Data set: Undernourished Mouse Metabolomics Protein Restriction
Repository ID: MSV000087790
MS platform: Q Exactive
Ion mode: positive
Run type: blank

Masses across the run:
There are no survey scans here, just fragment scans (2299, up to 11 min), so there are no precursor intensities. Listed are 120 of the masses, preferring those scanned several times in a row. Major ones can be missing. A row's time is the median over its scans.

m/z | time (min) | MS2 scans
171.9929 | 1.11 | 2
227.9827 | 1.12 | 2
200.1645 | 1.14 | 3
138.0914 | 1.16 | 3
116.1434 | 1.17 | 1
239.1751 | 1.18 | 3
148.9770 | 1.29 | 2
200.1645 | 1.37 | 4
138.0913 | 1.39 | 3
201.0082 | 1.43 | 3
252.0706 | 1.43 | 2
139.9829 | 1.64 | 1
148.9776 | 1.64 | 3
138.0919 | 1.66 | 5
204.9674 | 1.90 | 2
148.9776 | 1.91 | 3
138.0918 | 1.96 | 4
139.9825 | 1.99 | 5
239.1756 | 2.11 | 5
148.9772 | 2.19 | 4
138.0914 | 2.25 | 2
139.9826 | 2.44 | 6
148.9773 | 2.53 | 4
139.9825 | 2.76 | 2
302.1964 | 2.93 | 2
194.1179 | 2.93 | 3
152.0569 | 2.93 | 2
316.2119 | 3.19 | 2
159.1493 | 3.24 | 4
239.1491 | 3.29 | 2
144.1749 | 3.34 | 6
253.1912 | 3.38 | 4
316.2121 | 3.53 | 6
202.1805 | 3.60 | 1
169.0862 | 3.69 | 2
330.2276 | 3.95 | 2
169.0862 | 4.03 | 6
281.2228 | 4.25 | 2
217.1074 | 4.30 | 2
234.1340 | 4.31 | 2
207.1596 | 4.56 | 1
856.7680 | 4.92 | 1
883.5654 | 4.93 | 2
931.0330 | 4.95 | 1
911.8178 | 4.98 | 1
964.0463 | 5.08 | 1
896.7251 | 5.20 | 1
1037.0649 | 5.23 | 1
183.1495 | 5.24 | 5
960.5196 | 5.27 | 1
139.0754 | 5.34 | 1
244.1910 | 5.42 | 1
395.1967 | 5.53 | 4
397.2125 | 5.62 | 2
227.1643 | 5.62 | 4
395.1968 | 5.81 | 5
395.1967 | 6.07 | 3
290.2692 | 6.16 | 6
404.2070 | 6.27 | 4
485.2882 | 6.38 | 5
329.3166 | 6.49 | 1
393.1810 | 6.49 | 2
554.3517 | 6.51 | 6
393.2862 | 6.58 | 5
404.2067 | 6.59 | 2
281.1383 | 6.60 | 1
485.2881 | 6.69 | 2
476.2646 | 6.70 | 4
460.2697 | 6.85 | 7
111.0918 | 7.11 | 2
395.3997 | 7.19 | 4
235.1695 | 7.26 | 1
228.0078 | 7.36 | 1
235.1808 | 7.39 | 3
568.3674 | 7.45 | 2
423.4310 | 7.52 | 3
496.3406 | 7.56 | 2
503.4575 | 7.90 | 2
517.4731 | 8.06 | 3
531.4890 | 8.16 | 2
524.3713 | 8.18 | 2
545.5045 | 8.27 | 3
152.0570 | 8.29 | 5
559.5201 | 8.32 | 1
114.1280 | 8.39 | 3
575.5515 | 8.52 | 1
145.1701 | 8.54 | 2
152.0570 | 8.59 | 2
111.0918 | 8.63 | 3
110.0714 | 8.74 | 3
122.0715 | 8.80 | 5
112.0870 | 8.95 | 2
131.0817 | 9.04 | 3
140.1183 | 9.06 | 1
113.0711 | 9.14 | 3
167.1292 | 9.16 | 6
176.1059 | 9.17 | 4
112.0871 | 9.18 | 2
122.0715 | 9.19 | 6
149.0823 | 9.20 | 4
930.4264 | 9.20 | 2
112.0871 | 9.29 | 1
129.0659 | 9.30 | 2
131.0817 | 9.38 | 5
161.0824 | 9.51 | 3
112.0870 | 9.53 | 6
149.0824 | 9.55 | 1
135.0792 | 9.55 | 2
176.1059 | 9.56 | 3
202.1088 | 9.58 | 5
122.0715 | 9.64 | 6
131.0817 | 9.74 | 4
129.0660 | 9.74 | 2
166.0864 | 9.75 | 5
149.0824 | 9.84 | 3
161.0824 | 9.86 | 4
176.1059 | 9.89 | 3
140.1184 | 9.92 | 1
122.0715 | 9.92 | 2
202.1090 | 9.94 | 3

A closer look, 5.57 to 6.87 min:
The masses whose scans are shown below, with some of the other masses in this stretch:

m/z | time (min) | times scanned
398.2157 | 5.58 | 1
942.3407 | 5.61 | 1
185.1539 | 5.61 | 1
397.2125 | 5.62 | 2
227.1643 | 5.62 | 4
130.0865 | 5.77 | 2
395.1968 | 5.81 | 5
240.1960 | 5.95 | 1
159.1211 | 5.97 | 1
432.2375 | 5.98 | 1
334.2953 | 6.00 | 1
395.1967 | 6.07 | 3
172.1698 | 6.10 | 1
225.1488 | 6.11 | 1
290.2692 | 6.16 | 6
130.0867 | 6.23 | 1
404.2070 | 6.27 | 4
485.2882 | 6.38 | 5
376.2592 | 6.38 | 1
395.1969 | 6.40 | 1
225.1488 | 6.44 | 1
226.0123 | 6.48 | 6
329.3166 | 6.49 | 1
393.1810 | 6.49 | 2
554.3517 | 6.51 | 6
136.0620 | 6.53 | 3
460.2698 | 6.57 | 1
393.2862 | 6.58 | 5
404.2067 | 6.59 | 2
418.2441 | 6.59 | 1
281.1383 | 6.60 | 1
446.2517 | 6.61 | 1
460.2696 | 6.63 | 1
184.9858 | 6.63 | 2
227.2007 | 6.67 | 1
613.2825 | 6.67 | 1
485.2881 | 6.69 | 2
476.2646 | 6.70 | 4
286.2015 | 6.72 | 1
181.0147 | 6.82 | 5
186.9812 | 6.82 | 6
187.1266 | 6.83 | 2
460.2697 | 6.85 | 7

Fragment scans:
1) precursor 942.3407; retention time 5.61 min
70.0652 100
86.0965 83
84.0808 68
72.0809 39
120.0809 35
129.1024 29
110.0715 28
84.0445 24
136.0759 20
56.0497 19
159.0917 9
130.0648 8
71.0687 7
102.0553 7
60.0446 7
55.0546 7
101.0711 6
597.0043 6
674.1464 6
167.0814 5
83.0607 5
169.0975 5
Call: Small ions: 167.0814 C8H11N2O2+, 159.0917 C10H11N2+, 136.0759 C8H10NO+, 130.0648 C9H8N+, 129.1024 C6H13N2O+, 120.0809 C8H10N+, 110.0715 C5H8N3+, 102.0553 C4H8NO2+, 101.0711 C4H9N2O+, 86.0965 C5H12N+, 84.0808 C5H10N+, 84.0445 C4H6NO+, 83.0607 C4H7N2+, 72.0809 C4H10N+, 70.0652 C4H8N+, 60.0446 C2H6NO+, 56.0497 C3H6N+, 55.0546 C4H7+. Possible markers: 136.0759 (tyrosine immonium), 120.0809 (phenylalanine immonium), 110.0715 (histidine immonium). No confident formula. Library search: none.

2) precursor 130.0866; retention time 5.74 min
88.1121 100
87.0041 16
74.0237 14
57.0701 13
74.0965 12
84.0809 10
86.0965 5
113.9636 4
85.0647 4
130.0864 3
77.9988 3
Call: C6H12NO2+; most likely C6H11NO2 as [M+H]+. No structure assigned.

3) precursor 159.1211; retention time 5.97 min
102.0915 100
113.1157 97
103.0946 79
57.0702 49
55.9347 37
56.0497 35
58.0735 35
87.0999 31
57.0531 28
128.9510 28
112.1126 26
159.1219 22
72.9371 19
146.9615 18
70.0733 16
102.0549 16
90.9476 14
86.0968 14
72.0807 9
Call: Composition C8H16NO2+; not identified further. The selected precursor is its M+1 isotope peak.

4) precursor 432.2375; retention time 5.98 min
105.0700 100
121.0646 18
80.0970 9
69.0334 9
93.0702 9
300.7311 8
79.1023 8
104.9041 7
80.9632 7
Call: Ion formula probably C24H34NO6+.
Fragment ions: 121.0646: C8H9O+; 105.0700: C8H9+; 93.0702: C7H9+; 69.0334: C4H5O+

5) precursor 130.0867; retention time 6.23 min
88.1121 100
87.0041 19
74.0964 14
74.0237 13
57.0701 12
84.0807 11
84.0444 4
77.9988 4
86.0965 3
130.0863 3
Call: C6H12NO2+; most likely C6H11NO2 as [M+H]+. No structure assigned.

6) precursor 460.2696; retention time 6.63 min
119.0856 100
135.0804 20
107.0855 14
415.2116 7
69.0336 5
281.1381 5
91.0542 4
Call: Ion formula probably C26H38NO6+. This scan alone may not settle the call.
Fragment ions: 415.2116: C24H31O6+; 281.1381: C15H21O5+; 135.0804: C9H11O+; 119.0856: C9H11+; 107.0855: C8H11+; 69.0336: C4H5O+

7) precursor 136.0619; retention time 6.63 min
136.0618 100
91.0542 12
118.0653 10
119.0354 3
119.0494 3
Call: Composition C5H6N5+; not identified further.

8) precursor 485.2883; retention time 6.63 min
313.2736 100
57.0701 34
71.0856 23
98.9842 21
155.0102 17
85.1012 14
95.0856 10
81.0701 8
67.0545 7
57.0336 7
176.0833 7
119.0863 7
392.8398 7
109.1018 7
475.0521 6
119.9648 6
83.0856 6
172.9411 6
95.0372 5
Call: Tentatively the lipid LPG 16:0 (C22H45O9P, [M+H]+).
Fragment ions: 313.2736: C19H37O3+; 155.0102: C3H8O5P+; 119.0863: C9H11+; 109.1018: C8H13+; 98.9842: H4O4P+; 95.0856: C7H11+; 85.1012: C6H13+; 83.0856: C6H11+; 81.0701: C6H9+; 71.0856: C5H11+; 67.0545: C5H7+; 57.0701: C4H9+; 57.0336: C3H5O+

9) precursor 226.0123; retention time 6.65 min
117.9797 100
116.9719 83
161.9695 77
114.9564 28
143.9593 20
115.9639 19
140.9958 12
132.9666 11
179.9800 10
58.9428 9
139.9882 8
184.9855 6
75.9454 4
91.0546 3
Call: Reads as inorganic or metal-containing ion.

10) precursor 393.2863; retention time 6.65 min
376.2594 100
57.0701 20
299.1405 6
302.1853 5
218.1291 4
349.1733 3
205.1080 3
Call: [M+NH4]+ of C21H33N3O3; best candidate, uncertain: CC(C)(C)C(=O)Nc1cc(NC(=O)C(C)(C)C)cc(NC(=O)C(C)(C)C)c1. Class: Benzene and substituted derivatives.
Fragment ions: 376.2594: C21H34N3O3+; 218.1291: C12H16N3O+; 57.0701: C4H9+
Ranked candidates for C21H33N3O3 [M+NH4]+: CC(C)(C)C(=O)Nc1cc(NC(=O)C(C)(C)C)cc(NC(=O)C(C)(C)C)c1: 58%; none of these: 42%

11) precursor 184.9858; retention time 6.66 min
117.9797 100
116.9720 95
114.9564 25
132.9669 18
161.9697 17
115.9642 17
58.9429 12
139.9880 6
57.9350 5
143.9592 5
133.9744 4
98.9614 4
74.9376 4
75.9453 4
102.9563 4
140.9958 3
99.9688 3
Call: Reads as inorganic or metal-containing ion.

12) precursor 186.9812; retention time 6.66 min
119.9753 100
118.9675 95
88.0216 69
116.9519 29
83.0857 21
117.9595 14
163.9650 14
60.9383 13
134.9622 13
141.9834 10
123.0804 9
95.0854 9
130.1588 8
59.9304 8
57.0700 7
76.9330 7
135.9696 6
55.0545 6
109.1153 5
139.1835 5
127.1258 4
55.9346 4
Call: Reads as inorganic or metal-containing ion.

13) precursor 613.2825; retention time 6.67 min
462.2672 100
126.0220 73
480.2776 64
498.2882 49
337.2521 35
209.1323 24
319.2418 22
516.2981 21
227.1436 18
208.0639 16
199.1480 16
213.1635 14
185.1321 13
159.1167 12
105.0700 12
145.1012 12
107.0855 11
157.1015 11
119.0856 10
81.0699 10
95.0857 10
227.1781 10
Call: Composition C26H49N2O10S2+; not identified further. Class: Steroids and steroid derivatives.
Fragment ions: 516.2981: C26H46NO7S+; 227.1436: C16H19O+; 213.1635: C16H21+; 208.0639: C7H14NO4S+; 199.1480: C15H19+; 185.1321: C14H17+; 159.1167: C12H15+; 157.1015: C12H13+; 145.1012: C11H13+; 126.0220: C2H8NO3S+; 119.0856: C9H11+; 107.0855: C8H11+; 105.0700: C8H9+; 95.0857: C7H11+; 81.0699: C6H9+

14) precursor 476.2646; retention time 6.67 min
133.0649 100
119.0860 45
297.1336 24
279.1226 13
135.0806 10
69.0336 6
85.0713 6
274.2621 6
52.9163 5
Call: Ion formula probably C26H38NO7+. This scan alone may not settle the call.
Fragment ions: 297.1336: C15H21O6+; 279.1226: C15H19O5+; 135.0806: C9H11O+; 133.0649: C9H9O+; 119.0860: C9H11+; 69.0336: C4H5O+

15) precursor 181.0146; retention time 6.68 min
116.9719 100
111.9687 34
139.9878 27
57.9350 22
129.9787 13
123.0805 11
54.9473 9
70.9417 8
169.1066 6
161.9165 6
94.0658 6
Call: Reads as inorganic or metal-containing ion.

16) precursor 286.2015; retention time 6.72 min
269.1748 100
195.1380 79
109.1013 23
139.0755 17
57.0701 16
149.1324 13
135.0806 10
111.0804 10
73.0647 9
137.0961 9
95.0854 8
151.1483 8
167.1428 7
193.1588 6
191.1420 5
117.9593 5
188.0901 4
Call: Composition C15H28NO4+; not identified further.
Fragment ions: 269.1748: C15H25O4+; 195.1380: C12H19O2+; 193.1588: C13H21O+; 167.1428: C11H19O+; 151.1483: C11H19+; 149.1324: C11H17+; 139.0755: C8H11O2+; 137.0961: C9H13O+; 135.0806: C9H11O+; 111.0804: C7H11O+; 109.1013: C8H13+; 95.0854: C7H11+; 73.0647: C4H9O+; 57.0701: C4H9+

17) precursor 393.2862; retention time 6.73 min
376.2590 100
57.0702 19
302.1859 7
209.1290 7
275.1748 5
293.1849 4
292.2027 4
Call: [M+NH4]+ of C21H33N3O3; best candidate, uncertain: CC(C)(C)C(=O)Nc1cc(NC(=O)C(C)(C)C)cc(NC(=O)C(C)(C)C)c1. Class: Benzene and substituted derivatives.
Fragment ions: 376.2590: C21H34N3O3+; 275.1748: C16H23N2O2+; 209.1290: C11H17N2O2+; 57.0702: C4H9+
Ranked candidates for C21H33N3O3 [M+NH4]+: CC(C)(C)C(=O)Nc1cc(NC(=O)C(C)(C)C)cc(NC(=O)C(C)(C)C)c1: 60%; none of these: 40%

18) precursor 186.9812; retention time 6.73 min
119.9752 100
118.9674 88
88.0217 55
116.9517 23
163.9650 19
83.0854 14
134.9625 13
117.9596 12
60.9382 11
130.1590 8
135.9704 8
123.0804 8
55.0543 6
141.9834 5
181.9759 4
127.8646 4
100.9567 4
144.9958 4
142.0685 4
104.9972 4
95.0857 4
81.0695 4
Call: Reads as inorganic or metal-containing ion.

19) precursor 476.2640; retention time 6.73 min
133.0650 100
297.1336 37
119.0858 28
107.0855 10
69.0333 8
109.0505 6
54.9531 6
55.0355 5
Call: Ion formula probably C26H38NO7+. This scan alone may not settle the call.
Fragment ions: 297.1336: C15H21O6+; 133.0650: C9H9O+; 119.0858: C9H11+; 109.0505: C3H9O4+; 107.0855: C8H11+; 69.0333: C4H5O+

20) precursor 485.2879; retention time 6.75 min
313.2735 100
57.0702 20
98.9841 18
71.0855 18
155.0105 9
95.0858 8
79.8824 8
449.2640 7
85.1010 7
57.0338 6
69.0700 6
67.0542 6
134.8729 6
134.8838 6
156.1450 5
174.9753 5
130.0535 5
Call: Tentatively the lipid LPG 16:0 (C22H45O9P, [M+H]+).
Fragment ions: 313.2735: C19H37O3+; 155.0105: C3H8O5P+; 98.9841: H4O4P+; 95.0858: C7H11+; 85.1010: C6H13+; 71.0855: C5H11+; 69.0700: C5H9+; 67.0542: C5H7+; 57.0702: C4H9+; 57.0338: C3H5O+

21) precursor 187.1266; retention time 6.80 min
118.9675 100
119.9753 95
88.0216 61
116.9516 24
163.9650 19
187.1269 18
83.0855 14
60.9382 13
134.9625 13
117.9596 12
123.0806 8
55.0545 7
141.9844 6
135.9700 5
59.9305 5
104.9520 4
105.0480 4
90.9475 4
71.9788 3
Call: Ion formula probably C9H19N2S+. The call may need more than this one scan. Some main peaks are unassigned, so the spectrum may be mixed.

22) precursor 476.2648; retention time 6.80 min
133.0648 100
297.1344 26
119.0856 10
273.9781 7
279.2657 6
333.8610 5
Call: Ion formula probably C26H38NO7+.
Fragment ions: 297.1344: C15H21O6+; 133.0648: C9H9O+; 119.0856: C9H11+

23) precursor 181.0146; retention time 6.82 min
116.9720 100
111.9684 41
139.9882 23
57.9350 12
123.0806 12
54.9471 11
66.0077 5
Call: Reads as inorganic or metal-containing ion.

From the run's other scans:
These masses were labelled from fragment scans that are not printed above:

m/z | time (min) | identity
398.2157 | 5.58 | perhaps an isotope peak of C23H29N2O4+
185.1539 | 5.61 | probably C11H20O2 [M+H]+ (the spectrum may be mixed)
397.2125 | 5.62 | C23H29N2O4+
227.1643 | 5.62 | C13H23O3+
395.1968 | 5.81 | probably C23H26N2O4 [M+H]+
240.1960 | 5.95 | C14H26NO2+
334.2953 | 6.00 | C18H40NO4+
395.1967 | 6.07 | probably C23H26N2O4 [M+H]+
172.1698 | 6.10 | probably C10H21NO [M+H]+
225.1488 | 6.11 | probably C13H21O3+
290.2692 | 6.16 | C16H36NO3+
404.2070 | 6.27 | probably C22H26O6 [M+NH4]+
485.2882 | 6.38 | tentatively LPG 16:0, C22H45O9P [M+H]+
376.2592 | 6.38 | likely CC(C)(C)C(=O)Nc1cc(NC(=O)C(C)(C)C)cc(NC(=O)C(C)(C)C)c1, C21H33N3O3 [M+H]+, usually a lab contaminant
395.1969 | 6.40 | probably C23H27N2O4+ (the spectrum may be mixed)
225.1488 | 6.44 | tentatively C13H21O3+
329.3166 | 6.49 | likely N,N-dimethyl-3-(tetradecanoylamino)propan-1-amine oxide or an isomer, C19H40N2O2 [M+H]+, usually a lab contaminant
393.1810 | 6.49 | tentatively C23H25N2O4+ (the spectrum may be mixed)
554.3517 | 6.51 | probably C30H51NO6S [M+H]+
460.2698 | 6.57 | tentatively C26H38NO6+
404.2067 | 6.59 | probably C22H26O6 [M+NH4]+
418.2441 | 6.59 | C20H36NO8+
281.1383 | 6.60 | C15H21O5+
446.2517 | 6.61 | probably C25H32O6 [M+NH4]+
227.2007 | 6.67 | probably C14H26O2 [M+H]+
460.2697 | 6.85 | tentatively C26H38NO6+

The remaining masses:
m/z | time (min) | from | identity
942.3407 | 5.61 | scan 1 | unknown
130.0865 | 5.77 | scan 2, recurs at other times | probably C6H11NO2 [M+H]+ (perhaps background, or a peak's tail)
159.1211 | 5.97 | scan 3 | perhaps an isotope peak of C8H16NO2+
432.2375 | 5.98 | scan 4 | tentatively C24H34NO6+
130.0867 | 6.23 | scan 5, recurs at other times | probably C6H11NO2 [M+H]+ (perhaps background, or a peak's tail)
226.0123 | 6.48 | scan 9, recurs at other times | probably an inorganic or metal-containing ion (perhaps background, or a peak's tail)
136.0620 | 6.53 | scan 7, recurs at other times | probably C5H6N5+ (perhaps background, or a peak's tail)
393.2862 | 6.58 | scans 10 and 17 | tentatively CC(C)(C)C(=O)Nc1cc(NC(=O)C(C)(C)C)cc(NC(=O)C(C)(C)C)c1, C21H33N3O3 [M+NH4]+, usually a lab contaminant
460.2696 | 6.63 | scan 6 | tentatively C26H38NO6+
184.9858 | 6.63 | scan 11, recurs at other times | probably an inorganic or metal-containing ion (perhaps background, or a peak's tail)
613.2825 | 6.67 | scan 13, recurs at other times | C26H49N2O10S2+ (perhaps background, or a peak's tail)
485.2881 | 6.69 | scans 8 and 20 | tentatively LPG 16:0, C22H45O9P [M+H]+
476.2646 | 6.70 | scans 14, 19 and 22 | tentatively C26H38NO7+
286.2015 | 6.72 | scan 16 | C15H28NO4+
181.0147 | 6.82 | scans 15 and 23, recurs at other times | probably an inorganic or metal-containing ion (perhaps background, or a peak's tail)
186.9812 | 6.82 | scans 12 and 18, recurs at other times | probably an inorganic or metal-containing ion (perhaps background, or a peak's tail)
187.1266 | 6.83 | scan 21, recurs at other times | tentatively C9H19N2S+ (the spectrum may be mixed) (perhaps background, or a peak's tail)